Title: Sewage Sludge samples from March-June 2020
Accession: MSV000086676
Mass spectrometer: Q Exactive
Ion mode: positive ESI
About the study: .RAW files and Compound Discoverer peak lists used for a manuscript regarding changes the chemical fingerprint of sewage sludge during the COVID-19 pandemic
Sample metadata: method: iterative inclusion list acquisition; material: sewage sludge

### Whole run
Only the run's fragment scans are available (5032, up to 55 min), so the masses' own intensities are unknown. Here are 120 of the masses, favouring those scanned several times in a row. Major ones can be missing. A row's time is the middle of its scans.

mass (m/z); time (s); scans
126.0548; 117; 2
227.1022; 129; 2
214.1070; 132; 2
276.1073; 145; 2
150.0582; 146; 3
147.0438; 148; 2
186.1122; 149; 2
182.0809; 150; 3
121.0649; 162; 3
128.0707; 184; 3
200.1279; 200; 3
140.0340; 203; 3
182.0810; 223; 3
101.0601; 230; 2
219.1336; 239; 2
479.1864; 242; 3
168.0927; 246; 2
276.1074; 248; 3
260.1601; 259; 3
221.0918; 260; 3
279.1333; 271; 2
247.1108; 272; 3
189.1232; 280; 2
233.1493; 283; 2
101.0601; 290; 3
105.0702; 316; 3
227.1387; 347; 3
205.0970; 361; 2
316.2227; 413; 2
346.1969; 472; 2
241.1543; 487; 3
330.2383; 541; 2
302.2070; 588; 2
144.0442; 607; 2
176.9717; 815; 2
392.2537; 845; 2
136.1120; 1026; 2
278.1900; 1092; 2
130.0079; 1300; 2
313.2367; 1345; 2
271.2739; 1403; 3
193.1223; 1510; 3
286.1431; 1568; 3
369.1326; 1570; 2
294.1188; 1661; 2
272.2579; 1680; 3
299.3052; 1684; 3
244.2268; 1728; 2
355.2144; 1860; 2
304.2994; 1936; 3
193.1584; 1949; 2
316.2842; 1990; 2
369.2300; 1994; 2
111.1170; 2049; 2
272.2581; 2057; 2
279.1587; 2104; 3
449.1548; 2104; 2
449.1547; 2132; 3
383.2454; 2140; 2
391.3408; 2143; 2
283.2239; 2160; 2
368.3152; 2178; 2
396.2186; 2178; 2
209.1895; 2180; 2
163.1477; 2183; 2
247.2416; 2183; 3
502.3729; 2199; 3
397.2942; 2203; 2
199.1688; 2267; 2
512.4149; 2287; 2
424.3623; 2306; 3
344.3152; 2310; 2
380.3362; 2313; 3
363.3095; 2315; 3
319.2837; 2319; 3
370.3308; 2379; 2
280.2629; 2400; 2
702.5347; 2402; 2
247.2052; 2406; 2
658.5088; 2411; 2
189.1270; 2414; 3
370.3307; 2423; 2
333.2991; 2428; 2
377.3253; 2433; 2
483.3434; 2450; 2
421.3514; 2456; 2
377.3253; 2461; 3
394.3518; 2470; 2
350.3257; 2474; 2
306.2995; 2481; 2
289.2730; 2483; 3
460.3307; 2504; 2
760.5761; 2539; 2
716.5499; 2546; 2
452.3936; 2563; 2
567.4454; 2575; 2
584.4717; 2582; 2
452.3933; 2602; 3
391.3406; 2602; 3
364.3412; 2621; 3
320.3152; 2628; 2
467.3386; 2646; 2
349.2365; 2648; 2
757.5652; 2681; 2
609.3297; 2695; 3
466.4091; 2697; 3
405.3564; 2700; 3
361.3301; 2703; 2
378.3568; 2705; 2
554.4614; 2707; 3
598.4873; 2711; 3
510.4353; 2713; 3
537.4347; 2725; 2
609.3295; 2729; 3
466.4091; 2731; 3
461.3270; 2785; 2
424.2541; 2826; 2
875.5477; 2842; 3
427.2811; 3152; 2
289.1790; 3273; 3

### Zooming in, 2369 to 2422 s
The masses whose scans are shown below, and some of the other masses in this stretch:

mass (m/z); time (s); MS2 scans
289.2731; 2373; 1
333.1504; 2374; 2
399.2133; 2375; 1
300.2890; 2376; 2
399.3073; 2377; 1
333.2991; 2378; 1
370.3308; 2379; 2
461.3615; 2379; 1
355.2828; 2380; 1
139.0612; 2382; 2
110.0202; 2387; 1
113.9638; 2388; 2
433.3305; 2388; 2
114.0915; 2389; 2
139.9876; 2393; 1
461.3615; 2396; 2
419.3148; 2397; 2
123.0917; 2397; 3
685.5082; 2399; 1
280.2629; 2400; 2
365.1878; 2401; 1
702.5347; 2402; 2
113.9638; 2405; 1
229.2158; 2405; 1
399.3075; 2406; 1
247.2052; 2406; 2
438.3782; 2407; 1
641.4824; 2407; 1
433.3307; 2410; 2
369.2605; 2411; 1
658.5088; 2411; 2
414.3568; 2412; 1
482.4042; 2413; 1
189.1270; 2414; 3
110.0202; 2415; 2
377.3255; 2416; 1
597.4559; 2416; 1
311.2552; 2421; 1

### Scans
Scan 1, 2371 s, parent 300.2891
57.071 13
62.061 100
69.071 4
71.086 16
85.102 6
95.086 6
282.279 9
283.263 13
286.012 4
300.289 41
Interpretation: [M+H]+ of C18H37NO2; probably Palmitoylethanolamide, CCCCCCCCCCCCCCCC(=O)NCCO or a near isomer. Estimated probability 0.87. Class: Organonitrogen compounds.
Peak formulas, by exact mass:
  300.289 C18H38NO2+ precursor
  283.263 C18H35O2+
  282.279 C18H36NO+
  95.086 C7H11+
  85.102 C6H13+
  71.086 C5H11+
  69.071 C5H9+
  62.061 C2H8NO+
  57.071 C4H9+

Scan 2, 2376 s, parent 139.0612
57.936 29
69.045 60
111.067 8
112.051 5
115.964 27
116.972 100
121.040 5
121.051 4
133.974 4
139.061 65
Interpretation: By mass alone: 112.051 C4H6N3O+, 111.067 C4H7N4+.

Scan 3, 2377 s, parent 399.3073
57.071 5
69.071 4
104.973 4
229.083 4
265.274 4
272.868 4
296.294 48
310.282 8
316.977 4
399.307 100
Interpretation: Composition C21H44NaO5+; not identified further. Another ion of the same compound would help confirm this.

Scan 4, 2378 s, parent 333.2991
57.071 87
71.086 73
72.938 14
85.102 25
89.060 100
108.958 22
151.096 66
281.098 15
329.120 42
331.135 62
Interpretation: Tentatively 2-[2-(2-tridecoxyethoxy)ethoxy]ethanol, CCCCCCCCCCCCCOCCOCCOCCO or a related isomer (C19H40O4, [M+H]+). Estimated probability 0.61. Class: Organooxygen compounds.
Peak formulas, by exact mass:
  151.096 C6H15O4+
  85.102 C6H13+
  71.086 C5H11+
  57.071 C4H9+

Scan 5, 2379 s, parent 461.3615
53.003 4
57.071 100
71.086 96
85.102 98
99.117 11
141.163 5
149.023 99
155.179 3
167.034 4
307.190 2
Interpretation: Tentatively CC(C)CCCCCCCCOC(=O)c1ccccc1C(=O)OCCCCCCCC(C)C or a related isomer (C29H48O4, [M+H]+). Estimated probability 0.51. Class: Benzene and substituted derivatives.
Peak formulas, by exact mass:
  149.023 C8H5O3+
  141.163 C10H21+
  99.117 C7H15+
  85.102 C6H13+
  71.086 C5H11+
  57.071 C4H9+
  53.003 C3HO+
Ranked candidates for C29H48O4 [M+H]+:
  0.16 CC(C)CCCCCCCCOC(=O)c1ccccc1C(=O)OCCCCCCCC(C)C
  0.08 1-O-decyl 2-O-undecyl benzene-1,2-dicarboxylate, CCCCCCCCCCCOC(=O)c1ccccc1C(=O)OCCCCCCCCCC
  0.05 CC(C)CCCCCCCCCCOC(=O)c1ccccc1C(=O)OCCCCCC(C)C
  0.04 1-O-decyl 2-O-(9-methyldecyl) benzene-1,2-dicarboxylate, CCCCCCCCCCOC(=O)c1ccccc1C(=O)OCCCCCCCCC(C)C
  0.03 2-O-(8-methylnonyl) 1-O-undecyl benzene-1,2-dicarboxylate, CCCCCCCCCCCOC(=O)c1ccccc1C(=O)OCCCCCCCC(C)C
  0.64 none of these

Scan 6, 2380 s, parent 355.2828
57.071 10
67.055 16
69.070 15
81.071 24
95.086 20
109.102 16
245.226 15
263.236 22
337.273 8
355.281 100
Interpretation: Neutral losses: H2O to 337.273. By mass alone: 109.102 C8H13+, 95.086 C7H11+, 81.071 C6H9+, 69.070 C5H9+.

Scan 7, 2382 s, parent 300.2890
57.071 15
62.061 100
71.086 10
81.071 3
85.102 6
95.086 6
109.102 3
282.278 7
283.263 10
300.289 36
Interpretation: [M+H]+ of C18H37NO2; probably Palmitoylethanolamide, CCCCCCCCCCCCCCCC(=O)NCCO or a near isomer. Estimated probability 0.88. Class: Organonitrogen compounds.
Peak formulas, by exact mass:
  300.289 C18H38NO2+ precursor
  95.086 C7H11+
  85.102 C6H13+
  71.086 C5H11+
  62.061 C2H8NO+
  57.071 C4H9+

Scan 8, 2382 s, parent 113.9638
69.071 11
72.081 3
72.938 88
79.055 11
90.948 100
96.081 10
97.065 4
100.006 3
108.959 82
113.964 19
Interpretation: Reads as iron adduct ion (FeC2H4NO+). Estimated probability 0.97.

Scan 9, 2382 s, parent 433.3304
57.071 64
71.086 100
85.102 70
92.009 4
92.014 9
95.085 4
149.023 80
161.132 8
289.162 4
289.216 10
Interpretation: Ion C27H45O4+, likely [M+H]+ of C27H44O4; structure open. Estimated probability 0.91. Class: Benzene and substituted derivatives.
Peak formulas, by exact mass:
  161.132 C12H17+
  149.023 C8H5O3+
  85.102 C6H13+
  71.086 C5H11+
  57.071 C4H9+
Ranked candidates for C27H44O4 [M+H]+:
  0.14 CC(C)CCCCCCCOC(=O)c1ccccc1C(=O)OCCCCCCC(C)C
  0.09 2-O-decyl 1-O-nonyl benzene-1,2-dicarboxylate, CCCCCCCCCCOC(=O)c1ccccc1C(=O)OCCCCCCCCC
  0.77 none of these

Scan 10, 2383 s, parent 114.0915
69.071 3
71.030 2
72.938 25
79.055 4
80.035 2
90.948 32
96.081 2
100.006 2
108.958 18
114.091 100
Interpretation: Best ion formula, uncertain: C6H12NO+.

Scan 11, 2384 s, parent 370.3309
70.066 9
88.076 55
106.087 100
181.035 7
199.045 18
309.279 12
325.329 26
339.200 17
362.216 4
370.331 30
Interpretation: Probably FA 18:1 amide of diethanolamine, C22H43NO3, as [M+H]+. Estimated probability 0.87.
Peak formulas, by exact mass:
  370.331 C22H44NO3+ precursor
  106.087 C4H12NO2+
  88.076 C4H10NO+
  70.066 C4H8N+

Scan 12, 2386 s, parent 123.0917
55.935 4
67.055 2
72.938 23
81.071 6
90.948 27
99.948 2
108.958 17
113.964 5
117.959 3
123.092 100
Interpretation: Likely inorganic or metal-containing ion. This scan alone may not settle the call. Estimated probability 0.78.

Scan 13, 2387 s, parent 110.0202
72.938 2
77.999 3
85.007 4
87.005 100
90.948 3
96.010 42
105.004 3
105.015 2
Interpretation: Likely inorganic or metal-containing ion. Estimated probability 0.92.

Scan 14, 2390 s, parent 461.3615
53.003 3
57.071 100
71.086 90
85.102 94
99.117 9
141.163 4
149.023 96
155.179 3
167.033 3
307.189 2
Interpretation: Tentatively CC(C)CCCCCCCCOC(=O)c1ccccc1C(=O)OCCCCCCCC(C)C or a related isomer (C29H48O4, [M+H]+). Estimated probability 0.51. Class: Benzene and substituted derivatives.
Peak formulas, by exact mass:
  149.023 C8H5O3+
  141.163 C10H21+
  99.117 C7H15+
  85.102 C6H13+
  71.086 C5H11+
  57.071 C4H9+
Ranked candidates for C29H48O4 [M+H]+:
  0.16 CC(C)CCCCCCCCOC(=O)c1ccccc1C(=O)OCCCCCCCC(C)C
  0.08 1-O-decyl 2-O-undecyl benzene-1,2-dicarboxylate, CCCCCCCCCCCOC(=O)c1ccccc1C(=O)OCCCCCCCCCC
  0.05 CC(C)CCCCCCCCCCOC(=O)c1ccccc1C(=O)OCCCCCC(C)C
  0.04 1-O-decyl 2-O-(9-methyldecyl) benzene-1,2-dicarboxylate, CCCCCCCCCCOC(=O)c1ccccc1C(=O)OCCCCCCCCC(C)C
  0.03 2-O-(8-methylnonyl) 1-O-undecyl benzene-1,2-dicarboxylate, CCCCCCCCCCCOC(=O)c1ccccc1C(=O)OCCCCCCCC(C)C
  0.64 none of these

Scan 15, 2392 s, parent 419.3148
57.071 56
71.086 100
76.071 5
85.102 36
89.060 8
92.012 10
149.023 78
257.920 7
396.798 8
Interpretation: By mass alone: 149.023 C8H5O3+, 89.060 C4H9O2+, 85.102 C6H13+.

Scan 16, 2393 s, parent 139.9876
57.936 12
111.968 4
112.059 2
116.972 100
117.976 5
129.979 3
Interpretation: Likely inorganic or metal-containing ion. Estimated probability 0.80.

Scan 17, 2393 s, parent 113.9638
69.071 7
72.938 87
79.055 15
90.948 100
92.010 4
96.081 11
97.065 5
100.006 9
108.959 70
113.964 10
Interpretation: Reads as iron adduct ion (FeC2H4NO+). Estimated probability 0.97.

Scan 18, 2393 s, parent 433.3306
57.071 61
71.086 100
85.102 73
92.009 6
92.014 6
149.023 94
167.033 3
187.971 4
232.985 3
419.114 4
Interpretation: Ion C27H45O4+, likely [M+H]+ of C27H44O4; structure open. Estimated probability 0.92. Class: Benzene and substituted derivatives.
Peak formulas, by exact mass:
  149.023 C8H5O3+
  85.102 C6H13+
  71.086 C5H11+
  57.071 C4H9+
Ranked candidates for C27H44O4 [M+H]+:
  0.14 CC(C)CCCCCCCOC(=O)c1ccccc1C(=O)OCCCCCCC(C)C
  0.09 2-O-decyl 1-O-nonyl benzene-1,2-dicarboxylate, CCCCCCCCCCOC(=O)c1ccccc1C(=O)OCCCCCCCCC
  0.77 none of these

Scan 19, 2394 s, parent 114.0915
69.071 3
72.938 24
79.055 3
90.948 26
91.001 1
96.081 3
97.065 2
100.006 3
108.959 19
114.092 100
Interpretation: Best ion formula, uncertain: C6H12NO+.

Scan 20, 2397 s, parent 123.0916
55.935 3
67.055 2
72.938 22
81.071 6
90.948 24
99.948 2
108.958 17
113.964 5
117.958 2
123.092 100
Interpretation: Likely inorganic or metal-containing ion. This scan alone may not settle the call. Estimated probability 0.78.

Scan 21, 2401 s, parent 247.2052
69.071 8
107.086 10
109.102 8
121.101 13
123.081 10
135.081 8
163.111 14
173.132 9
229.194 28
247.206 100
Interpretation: Composition C17H27O+; not identified further. Estimated probability 1.00.
Peak formulas, by exact mass:
  247.206 C17H27O+ precursor
  173.132 C13H17+
  163.111 C11H15O+
  135.081 C9H11O+
  123.081 C8H11O+
  121.101 C9H13+
  109.102 C8H13+
  107.086 C8H11+
  69.071 C5H9+
Ranked candidates for C17H26O [M+H]+:
  0.21 Acetylcedrene, CC(=O)C1=C(C)C2CC3(C1)C(C)CCC3C2(C)C
  0.12 CC(C)=C(C)C1CC(=O)C2=CCCC(C)C2(C)C1
  0.07 C=CC1(C)C(=O)CC23CC1C(C)(C)C2CCC3C
  0.06 C=CC(=O)C1=C(C)CCC2C(C)(C)CCCC12C
  0.04 CC1=CCC2(C)C3(C)CC(=O)C(C(C)C)C2(C)C13
  0.50 none of these

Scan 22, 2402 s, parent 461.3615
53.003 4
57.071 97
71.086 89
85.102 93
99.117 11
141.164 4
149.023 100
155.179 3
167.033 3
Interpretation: Tentatively CC(C)CCCCCCCCOC(=O)c1ccccc1C(=O)OCCCCCCCC(C)C or a related isomer (C29H48O4, [M+H]+). Estimated probability 0.51. Class: Benzene and substituted derivatives.
Peak formulas, by exact mass:
  149.023 C8H5O3+
  99.117 C7H15+
  85.102 C6H13+
  71.086 C5H11+
  57.071 C4H9+
Ranked candidates for C29H48O4 [M+H]+:
  0.16 CC(C)CCCCCCCCOC(=O)c1ccccc1C(=O)OCCCCCCCC(C)C
  0.08 1-O-decyl 2-O-undecyl benzene-1,2-dicarboxylate, CCCCCCCCCCCOC(=O)c1ccccc1C(=O)OCCCCCCCCCC
  0.05 CC(C)CCCCCCCCCCOC(=O)c1ccccc1C(=O)OCCCCCC(C)C
  0.04 1-O-decyl 2-O-(9-methyldecyl) benzene-1,2-dicarboxylate, CCCCCCCCCCOC(=O)c1ccccc1C(=O)OCCCCCCCCC(C)C
  0.03 2-O-(8-methylnonyl) 1-O-undecyl benzene-1,2-dicarboxylate, CCCCCCCCCCCOC(=O)c1ccccc1C(=O)OCCCCCCCC(C)C
  0.64 none of these

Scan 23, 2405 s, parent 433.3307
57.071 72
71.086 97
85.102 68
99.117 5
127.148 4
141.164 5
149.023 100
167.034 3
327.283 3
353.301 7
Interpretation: Ion C27H45O4+, likely [M+H]+ of C27H44O4; structure open. Estimated probability 0.91. Class: Benzene and substituted derivatives.
Peak formulas, by exact mass:
  149.023 C8H5O3+
  141.164 C10H21+
  127.148 C9H19+
  99.117 C7H15+
  85.102 C6H13+
  71.086 C5H11+
  57.071 C4H9+
Ranked candidates for C27H44O4 [M+H]+:
  0.14 CC(C)CCCCCCCOC(=O)c1ccccc1C(=O)OCCCCCCC(C)C
  0.09 2-O-decyl 1-O-nonyl benzene-1,2-dicarboxylate, CCCCCCCCCCOC(=O)c1ccccc1C(=O)OCCCCCCCCC
  0.77 none of these

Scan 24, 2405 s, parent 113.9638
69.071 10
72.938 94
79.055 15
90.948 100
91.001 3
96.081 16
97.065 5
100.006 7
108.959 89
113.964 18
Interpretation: Reads as iron adduct ion (FeC2H4NO+). Estimated probability 0.97.

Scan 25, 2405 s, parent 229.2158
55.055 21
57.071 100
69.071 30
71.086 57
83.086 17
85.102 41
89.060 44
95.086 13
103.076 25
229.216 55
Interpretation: Tentatively Myristic acid, CCCCCCCCCCCCCC(=O)O or a related isomer (C14H28O2, [M+H]+). Estimated probability 0.64. Class: Fatty Acyls.
Peak formulas, by exact mass:
  229.216 C14H29O2+ precursor
  103.076 C5H11O2+
  95.086 C7H11+
  85.102 C6H13+
  83.086 C6H11+
  71.086 C5H11+
  69.071 C5H9+
  57.071 C4H9+
  55.055 C4H7+
Ranked candidates for C14H28O2 [M+H]+:
  0.30 Myristic acid, CCCCCCCCCCCCCC(=O)O
  0.70 none of these

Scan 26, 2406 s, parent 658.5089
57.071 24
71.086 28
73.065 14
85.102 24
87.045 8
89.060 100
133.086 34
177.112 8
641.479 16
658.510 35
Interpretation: Tentatively C13-Alcohol-10-ethoxylate, CCCCCCCCCCCCCOCCOCCOCCOCCOCCOCCOCCOCCOCCOCCO or a related isomer (C33H68O11, [M+NH4]+). Estimated probability 0.52. Class: Organooxygen compounds.
Peak formulas, by exact mass:
  658.510 C33H72NO11+ precursor
  177.112 C8H17O4+
  133.086 C6H13O3+
  89.060 C4H9O2+
  87.045 C4H7O2+
  85.102 C6H13+
  73.065 C4H9O+
  71.086 C5H11+
  57.071 C4H9+
Ranked candidates for C33H68O11 [M+NH4]+:
  0.38 C13-Alcohol-10-ethoxylate, CCCCCCCCCCCCCOCCOCCOCCOCCOCCOCCOCCOCCOCCOCCO
  0.04 CC(C)CCCCCCCCCCOCCOCCOCCOCCOCCOCCOCCOCCOCCOCCO
  0.58 none of these

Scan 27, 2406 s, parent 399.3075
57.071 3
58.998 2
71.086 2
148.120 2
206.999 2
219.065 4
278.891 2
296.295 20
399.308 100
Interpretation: Composition C21H44NaO5+; not identified further. Another ion of the same compound would help confirm this.

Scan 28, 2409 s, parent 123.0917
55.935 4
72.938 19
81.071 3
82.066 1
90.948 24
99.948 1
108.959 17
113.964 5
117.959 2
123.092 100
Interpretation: Likely inorganic or metal-containing ion. This scan alone may not settle the call. Estimated probability 0.78.

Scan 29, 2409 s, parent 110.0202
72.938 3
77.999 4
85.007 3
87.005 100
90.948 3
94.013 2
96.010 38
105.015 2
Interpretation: Likely inorganic or metal-containing ion. Estimated probability 0.92.

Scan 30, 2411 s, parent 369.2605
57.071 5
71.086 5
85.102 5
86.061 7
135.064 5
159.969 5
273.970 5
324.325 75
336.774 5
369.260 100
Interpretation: By mass alone: 86.061 C4H8NO+, 85.102 C6H13+.

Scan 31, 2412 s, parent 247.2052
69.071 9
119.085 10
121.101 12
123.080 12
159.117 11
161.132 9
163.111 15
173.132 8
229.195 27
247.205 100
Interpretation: Composition C17H27O+; not identified further. Estimated probability 1.00. Class: Prenol lipids.
Peak formulas, by exact mass:
  247.205 C17H27O+ precursor
  173.132 C13H17+
  163.111 C11H15O+
  161.132 C12H17+
  159.117 C12H15+
  123.080 C8H11O+
  121.101 C9H13+
  119.085 C9H11+
  69.071 C5H9+
Ranked candidates for C17H26O [M+H]+:
  0.09 Acetylcedrene, CC(=O)C1=C(C)C2CC3(C1)C(C)CCC3C2(C)C
  0.04 C=C1CCC23CC1C(C)(C)C2C(C(C)=O)CC3C
  0.87 none of these

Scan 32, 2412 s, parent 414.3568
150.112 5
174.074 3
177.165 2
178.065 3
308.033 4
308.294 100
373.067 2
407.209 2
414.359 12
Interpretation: Composition C24H48NO4+; not identified further.

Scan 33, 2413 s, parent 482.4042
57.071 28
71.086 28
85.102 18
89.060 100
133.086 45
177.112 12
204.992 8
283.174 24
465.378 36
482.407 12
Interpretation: Ion C25H56NO7+, likely [M+NH4]+ of C25H52O7; structure open. Estimated probability 0.92. Class: Organooxygen compounds. This scan alone may not settle the call.
Peak formulas, by exact mass:
  482.407 C25H56NO7+ precursor
  85.102 C6H13+
  71.086 C5H11+
  57.071 C4H9+
Ranked candidates for C25H52O7 [M+NH4]+:
  0.43 CCCCCCCCCCCCCOCCOCCOCCOCCOCCOCCO
  0.57 none of these

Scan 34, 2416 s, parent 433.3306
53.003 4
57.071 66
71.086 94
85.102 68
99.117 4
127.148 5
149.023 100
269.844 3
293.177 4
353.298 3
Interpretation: Ion C27H45O4+, likely [M+H]+ of C27H44O4; structure open. Estimated probability 0.92. Class: Benzene and substituted derivatives.
Peak formulas, by exact mass:
  149.023 C8H5O3+
  127.148 C9H19+
  85.102 C6H13+
  71.086 C5H11+
  57.071 C4H9+
Ranked candidates for C27H44O4 [M+H]+:
  0.14 CC(C)CCCCCCCOC(=O)c1ccccc1C(=O)OCCCCCCC(C)C
  0.09 2-O-decyl 1-O-nonyl benzene-1,2-dicarboxylate, CCCCCCCCCCOC(=O)c1ccccc1C(=O)OCCCCCCCCC
  0.77 none of these

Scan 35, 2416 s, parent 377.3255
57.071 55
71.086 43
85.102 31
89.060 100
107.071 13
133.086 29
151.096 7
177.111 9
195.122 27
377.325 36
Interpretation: Tentatively 2-[2-[2-(2-tridecoxyethoxy)ethoxy]ethoxy]ethanol, CCCCCCCCCCCCCOCCOCCOCCOCCO or a related isomer (C21H44O5, [M+H]+). Estimated probability 0.58. Class: Organooxygen compounds.
Peak formulas, by exact mass:
  377.325 C21H45O5+ precursor
  151.096 C6H15O4+
  107.071 C4H11O3+
  85.102 C6H13+
  71.086 C5H11+
  57.071 C4H9+

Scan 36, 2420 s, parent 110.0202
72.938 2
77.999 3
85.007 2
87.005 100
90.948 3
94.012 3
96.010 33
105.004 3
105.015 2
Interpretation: Likely inorganic or metal-containing ion. Estimated probability 0.92.

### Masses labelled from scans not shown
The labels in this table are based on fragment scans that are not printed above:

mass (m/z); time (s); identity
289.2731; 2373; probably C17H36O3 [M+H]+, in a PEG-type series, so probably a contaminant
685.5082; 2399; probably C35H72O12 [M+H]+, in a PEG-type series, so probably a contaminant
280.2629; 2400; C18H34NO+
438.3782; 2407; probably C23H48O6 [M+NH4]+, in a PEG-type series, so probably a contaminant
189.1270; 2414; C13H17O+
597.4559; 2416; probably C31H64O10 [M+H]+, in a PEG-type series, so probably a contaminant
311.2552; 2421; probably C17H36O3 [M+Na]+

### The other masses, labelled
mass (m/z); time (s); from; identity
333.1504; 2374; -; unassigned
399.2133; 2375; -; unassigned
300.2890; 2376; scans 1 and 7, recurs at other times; likely Palmitoylethanolamide or an isomer, C18H37NO2 [M+H]+ (perhaps background, or a peak's tail)
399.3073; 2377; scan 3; probably C21H44NaO5+
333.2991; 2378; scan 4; tentatively 2-[2-(2-tridecoxyethoxy)ethoxy]ethanol or an isomer, C19H40O4 [M+H]+, usually a lab contaminant
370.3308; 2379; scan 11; likely FA 18:1 amide of diethanolamine, C22H43NO3 [M+H]+, usually a lab contaminant
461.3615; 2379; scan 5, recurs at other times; tentatively CC(C)CCCCCCCCOC(=O)c1ccccc1C(=O)OCCCCCCCC(C)C or an isomer, C29H48O4 [M+H]+, usually a lab contaminant (perhaps background, or a peak's tail)
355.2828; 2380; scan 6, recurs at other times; unassigned (perhaps background, or a peak's tail)
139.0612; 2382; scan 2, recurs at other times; unassigned (perhaps background, or a peak's tail)
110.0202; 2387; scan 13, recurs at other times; probably an inorganic or metal-containing ion (perhaps background, or a peak's tail)
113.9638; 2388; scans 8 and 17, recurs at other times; probably an iron adduct ion (perhaps background, or a peak's tail)
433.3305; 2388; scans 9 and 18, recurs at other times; probably C27H44O4 [M+H]+ (perhaps background, or a peak's tail)
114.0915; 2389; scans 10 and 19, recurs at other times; tentatively C6H12NO+ (perhaps background, or a peak's tail)
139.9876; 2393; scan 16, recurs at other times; probably an inorganic or metal-containing ion (perhaps background, or a peak's tail)
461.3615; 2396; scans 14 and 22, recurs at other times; tentatively CC(C)CCCCCCCCOC(=O)c1ccccc1C(=O)OCCCCCCCC(C)C or an isomer, C29H48O4 [M+H]+, usually a lab contaminant (perhaps background, or a peak's tail)
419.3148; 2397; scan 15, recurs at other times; unassigned (perhaps background, or a peak's tail)
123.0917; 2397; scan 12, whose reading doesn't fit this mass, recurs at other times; unassigned (perhaps background, or a peak's tail)
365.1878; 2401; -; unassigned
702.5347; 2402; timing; probably [M+NH4]+ of the molecule that gives 685.5082 (C35H72O12), in a PEG-type series, so probably a contaminant
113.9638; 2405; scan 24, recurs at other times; probably an iron adduct ion (perhaps background, or a peak's tail)
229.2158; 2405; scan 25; tentatively Myristic acid or an isomer, C14H28O2 [M+H]+
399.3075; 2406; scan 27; probably C21H44NaO5+
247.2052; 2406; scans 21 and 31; C17H27O+
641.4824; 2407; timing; probably [M+H]+ of the molecule that gives 658.5088 (tentatively C13-Alcohol-10-ethoxylate or an isomer), usually a lab contaminant
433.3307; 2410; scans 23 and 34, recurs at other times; probably C27H44O4 [M+H]+ (perhaps background, or a peak's tail)
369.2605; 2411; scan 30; unassigned
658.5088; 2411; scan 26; tentatively C13-Alcohol-10-ethoxylate or an isomer, C33H68O11 [M+NH4]+, usually a lab contaminant
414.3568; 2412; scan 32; probably C24H48NO4+
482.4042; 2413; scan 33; probably C25H52O7 [M+NH4]+, in a PEG-type series, so probably a contaminant
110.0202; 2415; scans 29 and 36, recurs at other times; probably an inorganic or metal-containing ion (perhaps background, or a peak's tail)
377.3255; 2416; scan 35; tentatively 2-[2-[2-(2-tridecoxyethoxy)ethoxy]ethoxy]ethanol or an isomer, C21H44O5 [M+H]+, usually a lab contaminant

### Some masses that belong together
- At 2399 s, 2 masses probably come from one molecule, C35H72O12, in a PEG-type series, so probably a contaminant: 685.5082 [M+H]+ and 702.5347 [M+NH4]+.
- At 2411 s, 2 masses probably come from one molecule, tentatively C13-Alcohol-10-ethoxylate or an isomer (C33H68O11), usually a lab contaminant: 658.5088 [M+NH4]+ and 641.4824 [M+H]+.